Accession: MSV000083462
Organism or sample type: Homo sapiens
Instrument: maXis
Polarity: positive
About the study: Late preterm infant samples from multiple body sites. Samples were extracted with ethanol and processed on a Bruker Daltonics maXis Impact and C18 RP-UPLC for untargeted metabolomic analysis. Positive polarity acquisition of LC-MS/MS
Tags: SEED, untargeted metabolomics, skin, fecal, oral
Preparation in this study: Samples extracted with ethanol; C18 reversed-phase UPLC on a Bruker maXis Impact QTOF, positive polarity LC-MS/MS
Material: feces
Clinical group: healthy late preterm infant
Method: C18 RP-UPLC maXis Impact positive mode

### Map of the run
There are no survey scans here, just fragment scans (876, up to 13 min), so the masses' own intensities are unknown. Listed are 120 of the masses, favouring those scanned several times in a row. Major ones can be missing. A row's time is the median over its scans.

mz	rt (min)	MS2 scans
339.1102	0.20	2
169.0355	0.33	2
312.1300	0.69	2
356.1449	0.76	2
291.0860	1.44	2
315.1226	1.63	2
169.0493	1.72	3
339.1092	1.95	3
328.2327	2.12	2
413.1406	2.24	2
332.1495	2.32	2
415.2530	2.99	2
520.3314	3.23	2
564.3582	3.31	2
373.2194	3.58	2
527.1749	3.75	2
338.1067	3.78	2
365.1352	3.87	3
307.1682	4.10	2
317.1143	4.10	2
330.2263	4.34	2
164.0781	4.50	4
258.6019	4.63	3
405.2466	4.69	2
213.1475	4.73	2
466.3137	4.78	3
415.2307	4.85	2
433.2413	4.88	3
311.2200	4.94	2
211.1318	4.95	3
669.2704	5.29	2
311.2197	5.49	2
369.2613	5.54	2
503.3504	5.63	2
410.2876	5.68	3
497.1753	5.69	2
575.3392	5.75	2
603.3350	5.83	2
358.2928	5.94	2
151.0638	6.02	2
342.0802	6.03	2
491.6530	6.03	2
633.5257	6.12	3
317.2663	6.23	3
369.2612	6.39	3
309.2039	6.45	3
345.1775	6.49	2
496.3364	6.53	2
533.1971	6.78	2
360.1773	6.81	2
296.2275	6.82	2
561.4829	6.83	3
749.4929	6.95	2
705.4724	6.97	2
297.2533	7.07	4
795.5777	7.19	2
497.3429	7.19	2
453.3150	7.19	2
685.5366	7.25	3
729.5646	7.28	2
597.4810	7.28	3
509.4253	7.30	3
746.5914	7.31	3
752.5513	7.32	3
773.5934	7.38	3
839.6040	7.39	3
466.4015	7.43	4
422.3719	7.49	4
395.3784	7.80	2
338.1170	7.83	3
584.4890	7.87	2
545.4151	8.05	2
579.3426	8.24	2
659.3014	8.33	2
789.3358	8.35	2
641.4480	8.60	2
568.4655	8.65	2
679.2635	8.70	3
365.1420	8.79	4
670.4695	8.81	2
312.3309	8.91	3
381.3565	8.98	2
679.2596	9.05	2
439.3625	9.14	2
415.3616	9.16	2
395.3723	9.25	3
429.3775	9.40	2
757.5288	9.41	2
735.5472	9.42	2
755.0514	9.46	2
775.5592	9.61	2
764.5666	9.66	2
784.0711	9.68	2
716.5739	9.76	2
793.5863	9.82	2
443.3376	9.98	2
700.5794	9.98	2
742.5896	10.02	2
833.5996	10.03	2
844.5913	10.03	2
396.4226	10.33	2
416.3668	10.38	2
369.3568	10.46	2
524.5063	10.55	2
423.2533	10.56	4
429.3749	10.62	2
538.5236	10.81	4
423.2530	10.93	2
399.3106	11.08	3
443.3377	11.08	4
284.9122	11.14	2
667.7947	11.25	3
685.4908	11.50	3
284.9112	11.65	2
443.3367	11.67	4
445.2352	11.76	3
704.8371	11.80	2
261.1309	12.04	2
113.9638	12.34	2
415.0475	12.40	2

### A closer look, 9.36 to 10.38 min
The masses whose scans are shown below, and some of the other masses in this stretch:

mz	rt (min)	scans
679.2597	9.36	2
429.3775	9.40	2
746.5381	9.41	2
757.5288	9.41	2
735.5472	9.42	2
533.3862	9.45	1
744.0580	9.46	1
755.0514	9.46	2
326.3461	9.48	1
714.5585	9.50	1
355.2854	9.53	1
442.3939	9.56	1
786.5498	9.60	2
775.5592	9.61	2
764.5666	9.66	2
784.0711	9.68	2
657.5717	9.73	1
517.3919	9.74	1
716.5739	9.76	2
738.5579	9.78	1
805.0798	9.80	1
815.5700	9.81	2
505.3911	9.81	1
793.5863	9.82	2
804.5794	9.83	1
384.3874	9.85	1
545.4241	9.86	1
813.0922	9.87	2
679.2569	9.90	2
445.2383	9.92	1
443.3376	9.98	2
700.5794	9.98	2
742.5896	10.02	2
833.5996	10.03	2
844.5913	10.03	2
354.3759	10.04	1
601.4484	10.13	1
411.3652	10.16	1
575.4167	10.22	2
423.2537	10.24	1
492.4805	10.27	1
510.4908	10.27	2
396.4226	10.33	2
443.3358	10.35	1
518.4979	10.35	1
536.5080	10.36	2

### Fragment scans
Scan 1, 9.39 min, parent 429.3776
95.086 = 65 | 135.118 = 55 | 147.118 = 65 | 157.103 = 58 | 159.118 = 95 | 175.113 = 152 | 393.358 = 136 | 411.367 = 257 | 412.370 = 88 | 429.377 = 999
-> Neutral losses: H2O to 411.367, 2 H2O to 393.358. By mass alone: 135.118 C10H15+, 95.086 C7H11+. Ranked ion formulas (unconfirmed): C23H49N4O3+ 0.08.

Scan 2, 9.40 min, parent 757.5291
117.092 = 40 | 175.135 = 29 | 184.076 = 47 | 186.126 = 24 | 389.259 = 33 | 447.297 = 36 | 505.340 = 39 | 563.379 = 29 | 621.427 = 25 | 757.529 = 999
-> Tentative composition C42H75N2NaO6P+. This ion alone may not settle the call. Confidence 0.82.
Assigned peaks: m/z 117.092 C6H13O2+ | m/z 184.076 C12H10NO+ | m/z 757.529 C42H75N2NaO6P+ (precursor)

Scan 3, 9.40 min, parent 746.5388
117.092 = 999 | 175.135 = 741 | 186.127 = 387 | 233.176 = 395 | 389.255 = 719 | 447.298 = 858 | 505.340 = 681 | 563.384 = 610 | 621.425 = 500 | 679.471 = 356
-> By mass alone: 117.092 C6H13O2+.

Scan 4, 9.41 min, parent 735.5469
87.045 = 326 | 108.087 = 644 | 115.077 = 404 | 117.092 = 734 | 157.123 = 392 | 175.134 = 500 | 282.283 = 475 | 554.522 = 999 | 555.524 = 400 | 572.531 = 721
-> Tentative composition C42H76N2O6P+. A better scan would help confirm this. Confidence 0.76.
Assigned peaks: m/z 87.045 C4H7O2+ | m/z 115.077 C6H11O2+ | m/z 117.092 C6H13O2+ | m/z 157.123 C9H17O2+ | m/z 554.522 C38H68NO+

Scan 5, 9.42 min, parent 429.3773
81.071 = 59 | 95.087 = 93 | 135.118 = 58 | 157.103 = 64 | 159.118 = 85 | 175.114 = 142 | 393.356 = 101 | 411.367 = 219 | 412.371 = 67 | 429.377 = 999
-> Neutral losses: H2O to 411.367, 2 H2O to 393.356. By mass alone: 135.118 C10H15+, 95.087 C7H11+, 81.071 C6H9+.

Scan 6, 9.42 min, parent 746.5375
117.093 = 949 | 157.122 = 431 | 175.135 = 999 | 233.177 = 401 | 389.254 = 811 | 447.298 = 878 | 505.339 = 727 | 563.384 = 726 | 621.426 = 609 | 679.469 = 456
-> By mass alone: 117.093 C6H13O2+. Ranked ion formulas (unconfirmed): C40H76NO11+ 0.30.

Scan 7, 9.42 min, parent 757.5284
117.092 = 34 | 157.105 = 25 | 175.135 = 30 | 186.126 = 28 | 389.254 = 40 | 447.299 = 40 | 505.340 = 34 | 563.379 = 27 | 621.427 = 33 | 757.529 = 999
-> Tentative composition C42H75N2NaO6P+. This ion alone may not settle the call. Confidence 0.83.
Assigned peaks: m/z 117.092 C6H13O2+ | m/z 757.529 C42H75N2NaO6P+ (precursor)

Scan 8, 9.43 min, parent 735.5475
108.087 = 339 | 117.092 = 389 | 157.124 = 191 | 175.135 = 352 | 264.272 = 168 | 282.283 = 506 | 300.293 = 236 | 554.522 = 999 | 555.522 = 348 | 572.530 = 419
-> Tentative composition C42H76N2O6P+. A better scan would help confirm this. Confidence 0.82.
Assigned peaks: m/z 117.092 C6H13O2+ | m/z 554.522 C38H68NO+

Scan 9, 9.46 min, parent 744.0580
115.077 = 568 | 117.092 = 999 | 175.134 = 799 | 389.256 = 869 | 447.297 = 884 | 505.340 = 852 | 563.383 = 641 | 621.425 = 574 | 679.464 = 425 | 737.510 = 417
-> By mass alone: 117.092 C6H13O2+, 115.077 C6H11O2+.

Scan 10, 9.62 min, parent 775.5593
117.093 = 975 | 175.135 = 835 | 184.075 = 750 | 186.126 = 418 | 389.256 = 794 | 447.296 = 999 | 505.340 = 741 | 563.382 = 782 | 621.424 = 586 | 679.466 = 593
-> By mass alone: 117.093 C6H13O2+.

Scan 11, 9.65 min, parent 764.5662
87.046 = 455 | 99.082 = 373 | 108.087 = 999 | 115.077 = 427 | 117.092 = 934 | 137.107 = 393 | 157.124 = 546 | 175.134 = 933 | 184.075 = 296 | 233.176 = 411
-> Tentative composition C44H79NO7P+. A better scan would help confirm this. Confidence 0.60.
Assigned peaks: m/z 115.077 C6H11O2+ | m/z 117.092 C6H13O2+ | m/z 184.075 C12H10NO+ | m/z 233.176 C12H25O4+

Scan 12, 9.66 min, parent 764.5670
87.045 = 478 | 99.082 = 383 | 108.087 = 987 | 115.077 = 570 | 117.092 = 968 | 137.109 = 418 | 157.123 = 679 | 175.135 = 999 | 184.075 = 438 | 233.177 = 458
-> By mass alone: 137.109 C8H13N2+, 115.077 C6H11O2+, 99.082 C6H11O+, 87.045 C4H7O2+.

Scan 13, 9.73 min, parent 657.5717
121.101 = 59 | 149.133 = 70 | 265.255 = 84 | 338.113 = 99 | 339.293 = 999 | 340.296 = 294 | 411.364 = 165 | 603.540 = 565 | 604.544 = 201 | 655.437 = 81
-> Neutral losses: 3 H2O to 603.540. By mass alone: 121.101 C9H13+.

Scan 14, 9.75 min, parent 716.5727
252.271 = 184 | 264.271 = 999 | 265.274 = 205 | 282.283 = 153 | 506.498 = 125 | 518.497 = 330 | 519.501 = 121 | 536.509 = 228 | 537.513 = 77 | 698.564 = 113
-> The ion is C40H78NO9+.

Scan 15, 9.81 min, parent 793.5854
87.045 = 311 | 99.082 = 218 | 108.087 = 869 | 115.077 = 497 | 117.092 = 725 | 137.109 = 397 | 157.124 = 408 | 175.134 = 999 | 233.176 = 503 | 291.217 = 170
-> By mass alone: 157.124 C9H17O2+, 115.077 C6H11O2+, 87.045 C4H7O2+.

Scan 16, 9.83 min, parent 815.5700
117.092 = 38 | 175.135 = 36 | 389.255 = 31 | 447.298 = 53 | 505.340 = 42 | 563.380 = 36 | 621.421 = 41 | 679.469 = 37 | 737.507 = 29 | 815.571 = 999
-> By mass alone: 117.092 C6H13O2+.

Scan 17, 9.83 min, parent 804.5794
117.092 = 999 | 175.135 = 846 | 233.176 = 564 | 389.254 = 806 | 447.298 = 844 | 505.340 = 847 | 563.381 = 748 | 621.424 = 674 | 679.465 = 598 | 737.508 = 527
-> No confident match or formula.

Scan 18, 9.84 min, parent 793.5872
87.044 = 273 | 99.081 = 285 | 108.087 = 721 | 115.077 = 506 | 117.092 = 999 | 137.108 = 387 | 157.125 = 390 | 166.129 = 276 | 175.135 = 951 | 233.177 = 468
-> By mass alone: 137.108 C8H13N2+, 115.077 C6H11O2+, 87.044 C4H7O2+.

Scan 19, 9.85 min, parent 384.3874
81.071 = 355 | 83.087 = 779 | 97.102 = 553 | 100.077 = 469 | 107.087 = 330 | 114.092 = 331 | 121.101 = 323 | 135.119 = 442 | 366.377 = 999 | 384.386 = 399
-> C24H50NO2+; most likely C24H49NO2 as [M+H]+. No structure assigned. Confidence 0.92. Class: Fatty Acyls.
Assigned peaks: m/z 81.071 C6H9+ | m/z 83.087 C6H11+ | m/z 97.102 C7H13+ | m/z 100.077 C5H10NO+ | m/z 107.087 C8H11+ | m/z 114.092 C6H12NO+ | m/z 121.101 C9H13+ | m/z 384.386 C24H50NO2+ (precursor)

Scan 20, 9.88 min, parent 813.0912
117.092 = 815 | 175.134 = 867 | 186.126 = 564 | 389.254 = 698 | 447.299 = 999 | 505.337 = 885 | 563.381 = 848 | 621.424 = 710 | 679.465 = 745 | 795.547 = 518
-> By mass alone: 117.092 C6H13O2+.

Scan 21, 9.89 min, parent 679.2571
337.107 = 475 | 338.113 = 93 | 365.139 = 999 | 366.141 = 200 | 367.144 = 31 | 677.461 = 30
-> Ranked ion formulas (unconfirmed): C33H43O15+ 0.38.

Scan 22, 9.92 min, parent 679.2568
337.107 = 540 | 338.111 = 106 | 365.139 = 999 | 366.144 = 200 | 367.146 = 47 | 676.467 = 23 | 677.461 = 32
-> Ranked ion formulas (unconfirmed): C33H43O15+ 0.40.

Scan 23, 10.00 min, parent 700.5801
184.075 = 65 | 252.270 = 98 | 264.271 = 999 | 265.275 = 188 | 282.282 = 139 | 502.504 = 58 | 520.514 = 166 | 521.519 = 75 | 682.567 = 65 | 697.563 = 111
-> Tentatively the lipid HexCer 34:1;O2 (C40H77NO8, [M+H]+). Confidence 0.62.
Assigned peaks: m/z 184.075 C12H10NO+ | m/z 252.270 C17H34N+ | m/z 264.271 C18H34N+ | m/z 682.567 C40H76NO7+

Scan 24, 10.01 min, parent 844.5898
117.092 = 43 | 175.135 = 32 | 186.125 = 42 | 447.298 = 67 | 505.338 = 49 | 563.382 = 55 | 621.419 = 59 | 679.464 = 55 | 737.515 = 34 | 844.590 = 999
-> Unknown.

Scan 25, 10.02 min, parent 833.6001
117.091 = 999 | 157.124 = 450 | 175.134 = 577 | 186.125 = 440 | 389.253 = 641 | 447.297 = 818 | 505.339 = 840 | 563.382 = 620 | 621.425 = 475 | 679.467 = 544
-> By mass alone: 157.124 C9H17O2+.

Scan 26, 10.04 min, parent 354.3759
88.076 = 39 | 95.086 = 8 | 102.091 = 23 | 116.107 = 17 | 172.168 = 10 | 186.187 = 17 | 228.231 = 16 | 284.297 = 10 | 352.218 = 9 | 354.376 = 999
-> Tentative composition C23H48NO+. A better scan would help confirm this. Confidence 0.61.
Chance of each structure for C23H47NO [M+H]+: N-hexylheptadecanamide, CCCCCCCCCCCCCCCCC(=O)NCCCCCC (20%) | N-hexadecylheptanamide, CCCCCCCCCCCCCCCCNC(=O)CCCCCC (7%) | not listed (73%)
Assigned peaks: m/z 88.076 C4H10NO+ | m/z 95.086 C7H11+ | m/z 102.091 C5H12NO+ | m/z 116.107 C6H14NO+ | m/z 172.168 C10H22NO+ | m/z 228.231 C14H30NO+ | m/z 284.297 C18H38NO+ | m/z 354.376 C23H48NO+ (precursor)

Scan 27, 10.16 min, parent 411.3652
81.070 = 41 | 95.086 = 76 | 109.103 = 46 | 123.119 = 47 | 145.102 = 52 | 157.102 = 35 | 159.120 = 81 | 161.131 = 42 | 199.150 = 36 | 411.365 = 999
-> The ion is C29H47O+. Confidence 0.93. Class: Steroids and steroid derivatives. A better scan would help confirm this.
Chance of each structure for C29H46O [M+H]+: Stigmasta-3,5-dien-7-one, CCC(CCC(C)C1CCC2C3C(=O)C=C4C=CCCC4(C)C3CCC12C)C(C)C (29%) | CCC(CCC(C)C1CCC2C3=CC=C4CC(O)C=CC4(C)C3CCC21C)C(C)C (9%) | CCC(CCC(C)C1CCC2C3CC(=O)C4=CC=CCC4(C)C3CCC12C)C(C)C (3%) | C=C1CCC(O)CC1=CC=C1CCCC2(C)C1CCC2C(C)C=CC(CC)C(C)C (3%) | not listed (56%)
Assigned peaks: m/z 81.070 C6H9+ | m/z 95.086 C7H11+ | m/z 109.103 C8H13+ | m/z 145.102 C11H13+ | m/z 157.102 C12H13+ | m/z 161.131 C12H17+ | m/z 411.365 C29H47O+ (precursor)

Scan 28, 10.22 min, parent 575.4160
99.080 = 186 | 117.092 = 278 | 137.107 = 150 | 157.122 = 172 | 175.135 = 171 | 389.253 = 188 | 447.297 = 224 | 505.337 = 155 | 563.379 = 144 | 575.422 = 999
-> No annotation.

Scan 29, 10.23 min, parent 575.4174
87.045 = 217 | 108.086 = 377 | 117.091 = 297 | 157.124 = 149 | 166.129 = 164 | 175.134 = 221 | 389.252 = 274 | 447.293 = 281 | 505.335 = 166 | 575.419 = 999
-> By mass alone: 157.124 C9H17O2+, 87.045 C4H7O2+.

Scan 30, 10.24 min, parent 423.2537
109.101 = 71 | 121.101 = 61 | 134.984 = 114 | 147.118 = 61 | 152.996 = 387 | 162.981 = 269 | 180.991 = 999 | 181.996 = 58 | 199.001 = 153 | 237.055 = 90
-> C20H40O7P+; most likely C20H39O7P as [M+H]+. No structure assigned. A better scan would help confirm this. Confidence 0.79.
Chance of each structure for C20H39O7P [M+H]+: dibutyl 2-dibutoxyphosphorylbutanedioate, CCCCOC(=O)CC(C(=O)OCCCC)P(=O)(OCCCC)OCCCC (26%) | (1,4-dioctoxy-1,4-dioxobutan-2-yl)phosphonic acid, CCCCCCCCOC(=O)CC(C(=O)OCCCCCCCC)P(=O)(O)O (10%) | not listed (64%)
Assigned peaks: m/z 109.101 C8H13+ | m/z 121.101 C9H13+ | m/z 134.984 C3H4O4P+ | m/z 147.118 C11H15+ | m/z 152.996 C3H6O5P+ | m/z 180.991 C4H6O6P+

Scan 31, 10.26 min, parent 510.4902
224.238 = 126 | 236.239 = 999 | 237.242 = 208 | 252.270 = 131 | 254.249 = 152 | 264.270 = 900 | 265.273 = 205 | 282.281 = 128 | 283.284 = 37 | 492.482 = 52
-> Tentatively the lipid Cer 32:1;O2 (C32H63NO3, [M+H]+). Confidence 0.61.
Assigned peaks: m/z 224.238 C15H30N+ | m/z 236.239 C16H30N+ | m/z 252.270 C17H34N+ | m/z 254.249 C16H32NO+ | m/z 264.270 C18H34N+ | m/z 282.281 C18H36NO+ | m/z 492.482 C32H62NO2+

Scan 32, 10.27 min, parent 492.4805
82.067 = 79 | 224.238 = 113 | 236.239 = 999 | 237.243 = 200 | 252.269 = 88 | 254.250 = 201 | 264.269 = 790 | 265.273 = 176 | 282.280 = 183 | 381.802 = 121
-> Appears at about the same time as scan 31, and the two masses fit one molecule, C32H63NO3, as [M+H]+ there and [M+H-H2O]+ here. Tentatively the lipid Cer 32:1;O2 (C32H63NO3, [M+H-H2O]+). Confidence 0.58.
Assigned peaks: m/z 82.067 C5H8N+ | m/z 224.238 C15H30N+ | m/z 236.239 C16H30N+ | m/z 252.269 C17H34N+ | m/z 264.269 C18H34N+ | m/z 282.280 C18H36NO+

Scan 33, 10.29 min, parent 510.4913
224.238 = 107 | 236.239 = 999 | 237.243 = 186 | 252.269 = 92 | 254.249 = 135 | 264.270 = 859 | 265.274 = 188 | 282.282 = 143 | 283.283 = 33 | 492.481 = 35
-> Tentatively the lipid Cer 32:1;O2 (C32H63NO3, [M+H]+). A better scan would help confirm this. Confidence 0.65.
Assigned peaks: m/z 224.238 C15H30N+ | m/z 236.239 C16H30N+ | m/z 252.269 C17H34N+ | m/z 254.249 C16H32NO+ | m/z 264.270 C18H34N+

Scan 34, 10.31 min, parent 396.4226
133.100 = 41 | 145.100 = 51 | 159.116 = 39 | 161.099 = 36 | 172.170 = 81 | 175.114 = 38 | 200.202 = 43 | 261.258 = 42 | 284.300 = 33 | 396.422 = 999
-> Tentative composition C26H54NO+. A better scan would help confirm this.

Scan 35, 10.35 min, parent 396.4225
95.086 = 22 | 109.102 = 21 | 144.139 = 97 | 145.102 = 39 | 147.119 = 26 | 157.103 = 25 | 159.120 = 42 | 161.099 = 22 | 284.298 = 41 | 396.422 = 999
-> Tentative composition C26H54NO+.

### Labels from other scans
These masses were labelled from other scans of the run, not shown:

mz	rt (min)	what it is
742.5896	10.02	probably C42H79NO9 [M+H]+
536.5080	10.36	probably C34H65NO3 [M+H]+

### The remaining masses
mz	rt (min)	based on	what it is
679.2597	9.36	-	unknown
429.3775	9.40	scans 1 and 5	unknown
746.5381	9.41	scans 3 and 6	unknown
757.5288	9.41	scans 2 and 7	tentatively C42H75N2NaO6P+
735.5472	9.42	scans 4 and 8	tentatively C42H76N2O6P+
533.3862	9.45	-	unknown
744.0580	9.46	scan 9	unknown
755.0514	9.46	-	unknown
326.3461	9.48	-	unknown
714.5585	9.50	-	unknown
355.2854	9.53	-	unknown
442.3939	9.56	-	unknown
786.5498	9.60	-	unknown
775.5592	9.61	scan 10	unknown
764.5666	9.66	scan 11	tentatively C44H79NO7P+
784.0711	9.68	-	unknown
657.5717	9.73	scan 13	unknown
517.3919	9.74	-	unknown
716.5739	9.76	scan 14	probably C40H78NO9+
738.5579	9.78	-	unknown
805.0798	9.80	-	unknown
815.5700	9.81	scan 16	unknown
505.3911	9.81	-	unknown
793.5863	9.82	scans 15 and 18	unknown
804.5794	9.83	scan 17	unknown
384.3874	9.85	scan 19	probably C24H49NO2 [M+H]+
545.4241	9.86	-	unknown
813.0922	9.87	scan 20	unknown
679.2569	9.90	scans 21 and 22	unknown
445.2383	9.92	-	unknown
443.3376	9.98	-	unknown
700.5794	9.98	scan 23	tentatively HexCer 34:1;O2, C40H77NO8 [M+H]+
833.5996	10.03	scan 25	unknown
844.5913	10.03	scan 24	unknown
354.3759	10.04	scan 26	tentatively C23H48NO+
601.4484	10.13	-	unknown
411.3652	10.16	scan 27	probably C29H47O+
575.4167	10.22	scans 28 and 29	unknown
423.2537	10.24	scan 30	probably C20H39O7P [M+H]+
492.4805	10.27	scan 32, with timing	probably [M+H-H2O]+ of the molecule that gives 510.4908 (tentatively Cer 32:1;O2)
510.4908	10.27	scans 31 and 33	tentatively Cer 32:1;O2, C32H63NO3 [M+H]+
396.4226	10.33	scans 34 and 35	tentatively C26H54NO+
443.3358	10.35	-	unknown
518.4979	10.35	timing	probably [M+H-H2O]+ of the molecule that gives 536.5080 (C34H65NO3)

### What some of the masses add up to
- At 10.27 min, 2 masses probably come from one molecule, tentatively Cer 32:1;O2 (C32H63NO3): 510.4908 [M+H]+ and 492.4805 [M+H-H2O]+.
- At 10.36 min, 2 masses probably come from one molecule, C34H65NO3: 536.5080 [M+H]+ and 518.4979 [M+H-H2O]+.